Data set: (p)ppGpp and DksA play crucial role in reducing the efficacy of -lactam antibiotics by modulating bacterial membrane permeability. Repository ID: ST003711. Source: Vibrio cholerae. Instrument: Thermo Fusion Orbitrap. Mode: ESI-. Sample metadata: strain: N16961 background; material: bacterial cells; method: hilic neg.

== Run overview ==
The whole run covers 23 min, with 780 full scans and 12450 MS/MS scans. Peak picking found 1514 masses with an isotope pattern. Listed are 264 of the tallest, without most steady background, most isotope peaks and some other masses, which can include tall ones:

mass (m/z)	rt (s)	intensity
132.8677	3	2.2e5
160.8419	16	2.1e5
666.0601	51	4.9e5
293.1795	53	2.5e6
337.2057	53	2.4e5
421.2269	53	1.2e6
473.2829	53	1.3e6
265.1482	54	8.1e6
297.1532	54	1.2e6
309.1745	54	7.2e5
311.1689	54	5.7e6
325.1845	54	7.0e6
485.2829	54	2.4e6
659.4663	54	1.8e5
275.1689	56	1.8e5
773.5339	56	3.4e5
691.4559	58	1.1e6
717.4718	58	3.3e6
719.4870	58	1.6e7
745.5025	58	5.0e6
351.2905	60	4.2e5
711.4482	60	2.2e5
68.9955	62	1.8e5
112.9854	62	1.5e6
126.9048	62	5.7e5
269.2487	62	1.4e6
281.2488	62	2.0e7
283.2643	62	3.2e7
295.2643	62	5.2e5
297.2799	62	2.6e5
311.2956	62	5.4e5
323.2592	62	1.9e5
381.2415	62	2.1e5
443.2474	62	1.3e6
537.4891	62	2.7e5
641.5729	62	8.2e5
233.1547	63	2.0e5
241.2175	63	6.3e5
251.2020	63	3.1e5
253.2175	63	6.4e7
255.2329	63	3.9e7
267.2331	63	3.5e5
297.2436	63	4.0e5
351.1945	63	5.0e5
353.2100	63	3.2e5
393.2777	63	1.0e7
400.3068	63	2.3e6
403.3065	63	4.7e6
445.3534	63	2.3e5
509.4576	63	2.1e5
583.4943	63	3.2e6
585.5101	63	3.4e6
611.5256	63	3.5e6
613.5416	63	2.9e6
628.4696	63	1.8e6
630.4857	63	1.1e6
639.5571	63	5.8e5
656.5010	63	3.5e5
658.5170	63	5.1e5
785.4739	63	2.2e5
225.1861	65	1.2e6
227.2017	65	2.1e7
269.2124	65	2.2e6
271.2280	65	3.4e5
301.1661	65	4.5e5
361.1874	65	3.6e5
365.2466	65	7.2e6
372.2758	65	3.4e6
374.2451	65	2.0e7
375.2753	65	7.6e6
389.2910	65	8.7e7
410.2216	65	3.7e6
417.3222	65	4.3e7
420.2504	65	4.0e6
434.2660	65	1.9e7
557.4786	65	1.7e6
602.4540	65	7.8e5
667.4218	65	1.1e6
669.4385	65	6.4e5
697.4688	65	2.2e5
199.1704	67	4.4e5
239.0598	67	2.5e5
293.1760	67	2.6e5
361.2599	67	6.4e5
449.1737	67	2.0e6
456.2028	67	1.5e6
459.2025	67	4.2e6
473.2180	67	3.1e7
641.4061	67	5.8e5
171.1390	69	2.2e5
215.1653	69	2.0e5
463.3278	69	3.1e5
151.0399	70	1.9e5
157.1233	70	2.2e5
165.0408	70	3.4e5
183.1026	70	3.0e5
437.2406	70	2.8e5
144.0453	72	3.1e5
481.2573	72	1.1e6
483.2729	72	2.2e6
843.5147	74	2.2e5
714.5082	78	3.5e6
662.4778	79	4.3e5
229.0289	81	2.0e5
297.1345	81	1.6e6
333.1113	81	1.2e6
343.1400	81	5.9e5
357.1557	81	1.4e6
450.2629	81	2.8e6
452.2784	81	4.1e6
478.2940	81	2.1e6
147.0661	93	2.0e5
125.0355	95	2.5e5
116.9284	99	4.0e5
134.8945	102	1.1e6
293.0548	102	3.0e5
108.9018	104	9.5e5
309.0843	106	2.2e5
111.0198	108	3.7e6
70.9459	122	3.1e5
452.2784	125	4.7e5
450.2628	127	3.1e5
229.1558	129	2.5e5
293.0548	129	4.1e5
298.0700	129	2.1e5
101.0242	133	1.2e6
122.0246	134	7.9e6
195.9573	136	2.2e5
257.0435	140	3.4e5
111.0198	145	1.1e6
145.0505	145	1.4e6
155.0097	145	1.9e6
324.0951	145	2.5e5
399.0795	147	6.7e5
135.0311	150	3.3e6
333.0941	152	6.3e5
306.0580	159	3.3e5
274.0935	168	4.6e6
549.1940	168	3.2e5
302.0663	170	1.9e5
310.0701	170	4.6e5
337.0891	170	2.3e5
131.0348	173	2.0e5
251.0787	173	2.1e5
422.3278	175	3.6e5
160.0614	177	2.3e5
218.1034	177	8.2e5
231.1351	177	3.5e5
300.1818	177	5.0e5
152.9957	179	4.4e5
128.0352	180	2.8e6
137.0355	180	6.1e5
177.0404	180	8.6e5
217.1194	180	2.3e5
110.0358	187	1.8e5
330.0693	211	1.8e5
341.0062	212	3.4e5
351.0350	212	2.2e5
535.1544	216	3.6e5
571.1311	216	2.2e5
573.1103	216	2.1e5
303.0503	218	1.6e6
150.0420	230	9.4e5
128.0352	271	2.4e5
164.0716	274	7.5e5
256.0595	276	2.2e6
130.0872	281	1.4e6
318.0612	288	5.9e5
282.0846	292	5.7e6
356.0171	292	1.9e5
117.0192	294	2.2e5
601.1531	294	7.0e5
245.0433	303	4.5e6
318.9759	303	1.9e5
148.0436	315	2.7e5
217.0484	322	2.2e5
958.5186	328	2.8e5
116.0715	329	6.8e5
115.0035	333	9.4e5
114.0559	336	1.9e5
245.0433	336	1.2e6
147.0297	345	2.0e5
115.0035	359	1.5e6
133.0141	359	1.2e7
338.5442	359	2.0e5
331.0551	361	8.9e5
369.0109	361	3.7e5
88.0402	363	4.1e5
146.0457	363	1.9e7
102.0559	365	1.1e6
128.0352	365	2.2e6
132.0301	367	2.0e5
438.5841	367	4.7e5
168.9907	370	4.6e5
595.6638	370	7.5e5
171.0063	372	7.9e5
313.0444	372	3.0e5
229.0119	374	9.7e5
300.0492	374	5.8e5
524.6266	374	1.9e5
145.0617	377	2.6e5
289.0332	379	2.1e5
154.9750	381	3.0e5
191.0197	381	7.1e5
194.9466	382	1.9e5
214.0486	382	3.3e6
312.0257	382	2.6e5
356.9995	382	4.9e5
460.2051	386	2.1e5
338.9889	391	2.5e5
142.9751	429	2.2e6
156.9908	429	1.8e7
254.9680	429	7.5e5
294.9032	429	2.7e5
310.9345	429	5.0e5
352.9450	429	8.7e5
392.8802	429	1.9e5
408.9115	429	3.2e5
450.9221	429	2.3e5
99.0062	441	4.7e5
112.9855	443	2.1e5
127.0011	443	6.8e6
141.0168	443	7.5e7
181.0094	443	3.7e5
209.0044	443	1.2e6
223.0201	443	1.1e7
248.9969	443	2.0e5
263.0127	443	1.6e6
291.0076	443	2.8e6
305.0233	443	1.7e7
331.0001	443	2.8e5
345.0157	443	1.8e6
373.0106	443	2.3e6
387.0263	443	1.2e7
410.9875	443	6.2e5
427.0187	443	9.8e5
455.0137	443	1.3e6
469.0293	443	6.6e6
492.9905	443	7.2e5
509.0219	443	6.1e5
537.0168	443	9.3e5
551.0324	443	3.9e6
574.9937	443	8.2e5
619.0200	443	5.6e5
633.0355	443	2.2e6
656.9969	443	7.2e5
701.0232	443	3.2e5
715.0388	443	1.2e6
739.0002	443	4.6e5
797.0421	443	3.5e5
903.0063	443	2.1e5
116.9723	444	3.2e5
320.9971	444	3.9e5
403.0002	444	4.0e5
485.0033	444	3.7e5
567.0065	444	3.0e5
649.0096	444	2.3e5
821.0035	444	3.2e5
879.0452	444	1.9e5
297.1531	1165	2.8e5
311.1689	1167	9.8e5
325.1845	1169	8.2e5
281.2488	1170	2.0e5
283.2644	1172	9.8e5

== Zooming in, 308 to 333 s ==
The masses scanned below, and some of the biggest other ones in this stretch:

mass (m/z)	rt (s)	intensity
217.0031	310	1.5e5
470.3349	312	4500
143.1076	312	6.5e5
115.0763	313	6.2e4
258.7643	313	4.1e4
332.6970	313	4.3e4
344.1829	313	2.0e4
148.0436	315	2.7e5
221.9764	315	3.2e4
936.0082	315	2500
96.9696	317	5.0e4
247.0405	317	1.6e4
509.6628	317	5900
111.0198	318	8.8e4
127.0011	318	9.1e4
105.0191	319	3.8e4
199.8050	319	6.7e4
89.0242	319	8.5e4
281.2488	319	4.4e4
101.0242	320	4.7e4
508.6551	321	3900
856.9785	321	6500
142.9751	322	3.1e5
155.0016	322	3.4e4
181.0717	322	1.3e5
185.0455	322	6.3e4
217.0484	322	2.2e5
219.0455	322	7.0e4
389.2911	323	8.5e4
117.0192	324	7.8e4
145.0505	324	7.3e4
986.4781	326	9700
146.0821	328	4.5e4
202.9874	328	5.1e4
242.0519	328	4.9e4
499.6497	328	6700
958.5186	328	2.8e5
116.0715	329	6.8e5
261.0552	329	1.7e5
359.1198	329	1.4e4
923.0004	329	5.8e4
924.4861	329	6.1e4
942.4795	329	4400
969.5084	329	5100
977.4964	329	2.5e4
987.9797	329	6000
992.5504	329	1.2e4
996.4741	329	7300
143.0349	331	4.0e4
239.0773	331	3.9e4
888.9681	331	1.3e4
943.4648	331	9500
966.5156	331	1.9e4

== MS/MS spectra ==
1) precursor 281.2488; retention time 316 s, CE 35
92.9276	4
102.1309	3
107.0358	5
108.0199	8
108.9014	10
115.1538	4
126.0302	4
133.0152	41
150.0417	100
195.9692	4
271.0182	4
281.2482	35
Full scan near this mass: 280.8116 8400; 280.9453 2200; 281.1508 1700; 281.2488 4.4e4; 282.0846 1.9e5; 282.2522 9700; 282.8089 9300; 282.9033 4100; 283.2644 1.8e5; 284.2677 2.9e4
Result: Tentative composition C18H33O2-. Much of the strong signal is not assigned to this ion.

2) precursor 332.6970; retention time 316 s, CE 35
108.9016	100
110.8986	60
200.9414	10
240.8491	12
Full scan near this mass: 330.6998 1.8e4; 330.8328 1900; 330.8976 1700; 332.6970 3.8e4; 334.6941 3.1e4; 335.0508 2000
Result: Likely inorganic or metal-containing ion. Confidence 0.65.

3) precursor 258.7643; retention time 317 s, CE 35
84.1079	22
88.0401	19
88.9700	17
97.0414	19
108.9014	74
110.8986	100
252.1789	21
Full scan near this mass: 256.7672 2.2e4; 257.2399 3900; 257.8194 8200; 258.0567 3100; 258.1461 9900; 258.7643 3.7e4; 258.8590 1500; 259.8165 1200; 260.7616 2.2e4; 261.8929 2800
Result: Likely inorganic or metal-containing ion. A better scan would help confirm this. Confidence 0.78.

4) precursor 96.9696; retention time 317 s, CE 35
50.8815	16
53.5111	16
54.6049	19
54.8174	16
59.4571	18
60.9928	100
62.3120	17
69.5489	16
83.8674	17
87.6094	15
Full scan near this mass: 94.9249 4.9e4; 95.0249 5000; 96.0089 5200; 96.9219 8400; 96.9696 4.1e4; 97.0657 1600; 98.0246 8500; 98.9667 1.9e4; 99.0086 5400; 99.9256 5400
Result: Composition CH2ClO3-; not identified further. A better scan would help confirm this. Much of the strong signal is not assigned to this ion.

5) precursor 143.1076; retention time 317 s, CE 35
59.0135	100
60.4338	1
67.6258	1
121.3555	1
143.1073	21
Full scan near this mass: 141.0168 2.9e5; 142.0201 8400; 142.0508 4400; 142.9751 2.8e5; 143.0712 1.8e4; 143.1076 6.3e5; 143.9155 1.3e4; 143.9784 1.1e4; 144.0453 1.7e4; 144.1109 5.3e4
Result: Ion C8H15O2-, likely [M-H]- of C8H16O2; structure open. A better scan would help confirm this. Confidence 0.74.
Assigned peaks: 59.0135 C2H3O2- (loss of C6H12); 143.1073 precursor
Candidates for C8H16O2 [M-H]-, with the chance of each: 0.22 Hexyl acetate, CCCCCCOC(C)=O; 0.78 other

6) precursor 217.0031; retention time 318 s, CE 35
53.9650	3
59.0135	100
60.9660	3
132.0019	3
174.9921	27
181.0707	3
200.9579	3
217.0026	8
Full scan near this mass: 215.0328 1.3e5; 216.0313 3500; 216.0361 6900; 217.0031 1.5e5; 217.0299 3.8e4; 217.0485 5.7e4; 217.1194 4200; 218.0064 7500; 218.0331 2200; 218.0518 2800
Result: Neutral losses: C2H2O to 174.9921. Formula candidates: C4H11O6P2-, score 0.27.

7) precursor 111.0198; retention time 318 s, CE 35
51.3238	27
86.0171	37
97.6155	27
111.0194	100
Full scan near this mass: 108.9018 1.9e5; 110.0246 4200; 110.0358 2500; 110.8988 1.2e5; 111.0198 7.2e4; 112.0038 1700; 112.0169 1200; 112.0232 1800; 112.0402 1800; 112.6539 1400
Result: Tentative composition C4H3N2O2-. A better scan would help confirm this. The spectrum may be mixed.

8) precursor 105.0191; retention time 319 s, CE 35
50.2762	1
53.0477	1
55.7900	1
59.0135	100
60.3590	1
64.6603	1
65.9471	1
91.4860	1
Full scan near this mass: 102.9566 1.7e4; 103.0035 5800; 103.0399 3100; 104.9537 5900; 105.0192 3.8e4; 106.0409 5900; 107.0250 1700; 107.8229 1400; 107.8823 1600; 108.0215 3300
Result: Tentative composition C3H5O4-. Confidence 0.89.
Assigned peaks: 59.0135 C2H3O2- (loss of CH2O2)

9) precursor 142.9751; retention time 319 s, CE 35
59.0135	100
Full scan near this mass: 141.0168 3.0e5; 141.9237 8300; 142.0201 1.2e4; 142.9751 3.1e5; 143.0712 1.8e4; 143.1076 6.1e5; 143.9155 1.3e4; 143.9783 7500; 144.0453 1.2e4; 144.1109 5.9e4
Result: Composition C2H4ClO5-; not identified further. Another ion of the same compound would help confirm this. Confidence 0.91. The spectrum may be mixed.

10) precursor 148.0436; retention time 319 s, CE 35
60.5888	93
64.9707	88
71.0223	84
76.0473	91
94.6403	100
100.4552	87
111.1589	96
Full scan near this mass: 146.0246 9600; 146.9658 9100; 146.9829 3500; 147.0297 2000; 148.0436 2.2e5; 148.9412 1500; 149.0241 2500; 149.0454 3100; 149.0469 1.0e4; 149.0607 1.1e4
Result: Tentative composition C5H10NO2S-. Much of the strong signal is not assigned to this ion.

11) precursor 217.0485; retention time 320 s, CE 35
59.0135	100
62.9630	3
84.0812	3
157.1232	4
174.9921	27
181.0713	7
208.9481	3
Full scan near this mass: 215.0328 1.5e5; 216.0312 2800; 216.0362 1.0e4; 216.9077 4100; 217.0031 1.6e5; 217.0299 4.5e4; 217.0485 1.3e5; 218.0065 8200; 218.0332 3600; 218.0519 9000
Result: Likely Mannitol, OCC(O)C(O)C(O)C(O)CO or a close isomer (C6H14O6, [M+Cl]-). Confidence 0.78. The spectrum may be mixed.
Assigned peaks: 59.0135 C2H3O2-; 181.0713 C6H13O6- (loss of HCl)

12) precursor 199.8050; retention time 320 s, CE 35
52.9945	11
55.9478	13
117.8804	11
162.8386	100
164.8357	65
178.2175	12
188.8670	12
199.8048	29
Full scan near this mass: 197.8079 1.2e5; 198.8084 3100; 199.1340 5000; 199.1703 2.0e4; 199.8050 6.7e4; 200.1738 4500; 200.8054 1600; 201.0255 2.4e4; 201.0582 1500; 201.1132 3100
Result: Likely inorganic or metal-containing ion. Confidence 0.65.

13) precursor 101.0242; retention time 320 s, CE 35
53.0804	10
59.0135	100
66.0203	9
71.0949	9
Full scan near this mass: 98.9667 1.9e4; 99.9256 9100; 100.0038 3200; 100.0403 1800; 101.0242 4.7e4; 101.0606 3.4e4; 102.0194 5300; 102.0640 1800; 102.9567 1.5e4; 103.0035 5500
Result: Tentative composition C4H5O3-. May be an in-source fragment. Confidence 0.89.
Assigned peaks: 59.0135 C2H3O2- (loss of C2H2O)

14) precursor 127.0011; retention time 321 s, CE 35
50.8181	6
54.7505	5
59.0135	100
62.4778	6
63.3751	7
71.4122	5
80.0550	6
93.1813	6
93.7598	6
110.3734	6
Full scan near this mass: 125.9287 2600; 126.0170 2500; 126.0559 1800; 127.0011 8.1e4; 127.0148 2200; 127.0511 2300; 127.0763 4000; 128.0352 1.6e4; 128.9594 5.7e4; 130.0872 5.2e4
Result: Likely Glyceric acid, O=C(O)C(O)CO (C3H6O4, [M+Na-2H]-). Another ion of the same compound would help confirm this. Confidence 0.71.
Assigned peaks: 59.0135 C2H3O2- acetate or sugar cross-ring ion

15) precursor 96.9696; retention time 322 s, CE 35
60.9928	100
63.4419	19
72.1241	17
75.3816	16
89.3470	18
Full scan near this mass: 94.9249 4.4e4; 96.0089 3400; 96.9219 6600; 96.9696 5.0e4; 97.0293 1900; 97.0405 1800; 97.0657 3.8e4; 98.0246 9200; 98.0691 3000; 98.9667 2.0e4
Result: Ion CH2ClO3-, likely [M-H]- of CH3ClO3; structure open. A better scan would help confirm this. Confidence 0.81.
Assigned peaks: 60.9928 CHO3- (loss of HCl)
Candidates, with the chance of each: 0.28 chloromethanetriol, OC(O)(O)Cl as [M-H]-; 0.14 Carbonic acid, O=C(O)O as [M+Cl]-; 0.58 other

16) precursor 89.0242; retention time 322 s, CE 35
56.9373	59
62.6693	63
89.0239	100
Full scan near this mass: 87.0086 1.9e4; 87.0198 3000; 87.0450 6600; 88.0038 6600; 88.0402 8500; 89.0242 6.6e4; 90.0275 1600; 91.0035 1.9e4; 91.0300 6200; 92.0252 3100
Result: Tentative composition C3H5O3-. May be an in-source fragment. Much of the strong signal is not assigned to this ion.

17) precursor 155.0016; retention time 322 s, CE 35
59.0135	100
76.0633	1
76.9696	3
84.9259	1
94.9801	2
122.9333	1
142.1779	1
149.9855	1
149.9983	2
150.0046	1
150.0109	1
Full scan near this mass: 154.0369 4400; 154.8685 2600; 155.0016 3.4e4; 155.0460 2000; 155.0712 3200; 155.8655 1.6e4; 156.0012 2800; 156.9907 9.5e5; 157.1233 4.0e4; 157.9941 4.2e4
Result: Tentative composition C3H7O5S-. This spectrum alone may not be enough to confirm it. Confidence 0.84.
Assigned peaks: 59.0135 C2H3O2- (loss of CH4O3S)
Candidates for C3H8O5S [M-H]-, with the chance of each: 0.45 LLQ, O=S(=O)(O)CC(O)CO; 0.03 2,2-dihydroxypropane-1-sulfonic acid, CC(O)(O)CS(=O)(=O)O; 0.52 other

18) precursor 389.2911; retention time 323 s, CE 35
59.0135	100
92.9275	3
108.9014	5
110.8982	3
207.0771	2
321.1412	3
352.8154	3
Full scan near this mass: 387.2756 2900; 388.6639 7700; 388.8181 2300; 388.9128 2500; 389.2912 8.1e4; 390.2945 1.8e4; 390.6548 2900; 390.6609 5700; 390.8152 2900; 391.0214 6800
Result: Tentative composition C21H41O6-. Confidence 0.79.
Assigned peaks: 59.0135 C2H3O2-

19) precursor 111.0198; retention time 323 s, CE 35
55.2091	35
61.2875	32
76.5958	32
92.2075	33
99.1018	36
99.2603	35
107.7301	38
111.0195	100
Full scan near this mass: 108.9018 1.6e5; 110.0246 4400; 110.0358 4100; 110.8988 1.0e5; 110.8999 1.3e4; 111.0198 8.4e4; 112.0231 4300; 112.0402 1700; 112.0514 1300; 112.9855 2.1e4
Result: Tentative composition C4H3N2O2-. A better scan would help confirm this. Much of the strong signal is not assigned to this ion. The spectrum may be mixed.

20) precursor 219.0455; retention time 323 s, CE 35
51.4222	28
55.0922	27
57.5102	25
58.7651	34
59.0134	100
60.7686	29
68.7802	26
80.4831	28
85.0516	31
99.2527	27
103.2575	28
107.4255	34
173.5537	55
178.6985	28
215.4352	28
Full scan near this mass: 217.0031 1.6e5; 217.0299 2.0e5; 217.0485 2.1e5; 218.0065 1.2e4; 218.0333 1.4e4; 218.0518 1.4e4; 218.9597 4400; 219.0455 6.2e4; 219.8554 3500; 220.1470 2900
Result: Composition C6H14ClO6-; not identified further. The selected precursor is its M+2 isotope peak.

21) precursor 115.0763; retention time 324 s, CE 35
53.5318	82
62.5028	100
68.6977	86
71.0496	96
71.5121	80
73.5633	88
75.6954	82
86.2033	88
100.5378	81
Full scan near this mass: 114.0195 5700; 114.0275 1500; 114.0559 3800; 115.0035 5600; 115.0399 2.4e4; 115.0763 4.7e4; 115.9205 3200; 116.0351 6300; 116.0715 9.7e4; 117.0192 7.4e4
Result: Composition C6H11O2-; not identified further. A better scan would help confirm this. Much of the strong signal is not assigned to this ion.

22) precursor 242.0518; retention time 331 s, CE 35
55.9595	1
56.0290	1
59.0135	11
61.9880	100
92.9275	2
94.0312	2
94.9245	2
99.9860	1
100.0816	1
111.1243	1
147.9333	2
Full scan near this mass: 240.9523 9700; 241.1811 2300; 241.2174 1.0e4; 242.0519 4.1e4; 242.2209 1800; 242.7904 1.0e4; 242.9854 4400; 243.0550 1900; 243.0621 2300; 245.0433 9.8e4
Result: Composition C6H12NO9-; not identified further. Confidence 0.93.
Assigned peaks: 59.0135 C2H3O2- (loss of C4H9NO7)

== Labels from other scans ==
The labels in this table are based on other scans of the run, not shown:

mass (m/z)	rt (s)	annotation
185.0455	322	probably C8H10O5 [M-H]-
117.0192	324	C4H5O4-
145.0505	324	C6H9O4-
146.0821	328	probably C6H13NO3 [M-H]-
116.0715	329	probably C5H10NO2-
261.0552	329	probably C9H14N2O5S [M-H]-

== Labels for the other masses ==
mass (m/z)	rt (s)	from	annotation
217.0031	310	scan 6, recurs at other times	unknown (perhaps background, or a peak's tail)
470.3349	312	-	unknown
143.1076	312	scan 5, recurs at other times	probably C8H16O2 [M-H]- (perhaps background, or a peak's tail)
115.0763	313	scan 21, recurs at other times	probably C6H11O2- (the spectrum may be mixed) (perhaps background, or a peak's tail)
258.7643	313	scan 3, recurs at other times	probably an inorganic or metal-containing ion (perhaps background, or a peak's tail)
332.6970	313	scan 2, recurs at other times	probably an inorganic or metal-containing ion (perhaps background, or a peak's tail)
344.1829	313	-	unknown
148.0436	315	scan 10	tentatively C5H10NO2S- (the spectrum may be mixed)
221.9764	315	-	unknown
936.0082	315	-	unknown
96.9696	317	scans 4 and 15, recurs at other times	probably CH3ClO3 [M-H]- (perhaps background, or a peak's tail)
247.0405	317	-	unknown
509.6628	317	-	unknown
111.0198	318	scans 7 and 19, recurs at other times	tentatively C4H3N2O2- (the spectrum may be mixed) (perhaps background, or a peak's tail)
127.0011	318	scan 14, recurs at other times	likely Glyceric acid, C3H6O4 [M+Na-2H]- (perhaps background, or a peak's tail)
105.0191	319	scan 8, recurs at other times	tentatively C3H5O4- (perhaps background, or a peak's tail)
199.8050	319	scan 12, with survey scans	probably an isotope peak of 197.8079
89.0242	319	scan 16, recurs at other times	tentatively C3H5O3- (the spectrum may be mixed) (perhaps background, or a peak's tail)
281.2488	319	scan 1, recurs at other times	tentatively C18H33O2- (the spectrum may be mixed) (perhaps background, or a peak's tail)
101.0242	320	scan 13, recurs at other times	tentatively C4H5O3- (perhaps background, or a peak's tail)
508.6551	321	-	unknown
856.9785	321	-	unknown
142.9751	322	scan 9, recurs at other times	probably C2H4ClO5- (the spectrum may be mixed) (perhaps background, or a peak's tail)
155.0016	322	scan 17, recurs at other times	tentatively C3H7O5S- (perhaps background, or a peak's tail)
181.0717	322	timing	probably [M-H]- of the molecule that gives 217.0484 (likely Mannitol or an isomer)
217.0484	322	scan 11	likely Mannitol or an isomer, C6H14O6 [M+Cl]- (the spectrum may be mixed)
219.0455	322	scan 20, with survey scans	probably an isotope peak of 217.0484
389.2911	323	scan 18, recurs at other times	tentatively C21H41O6- (perhaps background, or a peak's tail)
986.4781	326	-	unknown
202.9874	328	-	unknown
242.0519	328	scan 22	C6H12NO9-
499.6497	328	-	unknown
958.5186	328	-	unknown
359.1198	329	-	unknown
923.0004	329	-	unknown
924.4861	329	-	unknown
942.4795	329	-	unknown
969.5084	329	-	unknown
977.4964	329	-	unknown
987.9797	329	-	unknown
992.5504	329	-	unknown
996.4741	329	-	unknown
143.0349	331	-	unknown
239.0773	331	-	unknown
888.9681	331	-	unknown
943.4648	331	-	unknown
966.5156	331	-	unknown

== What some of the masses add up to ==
- At 322 s, 2 masses probably come from one molecule, likely Mannitol or an isomer (C6H14O6): 217.0484 [M+Cl]- and 181.0717 [M-H]-.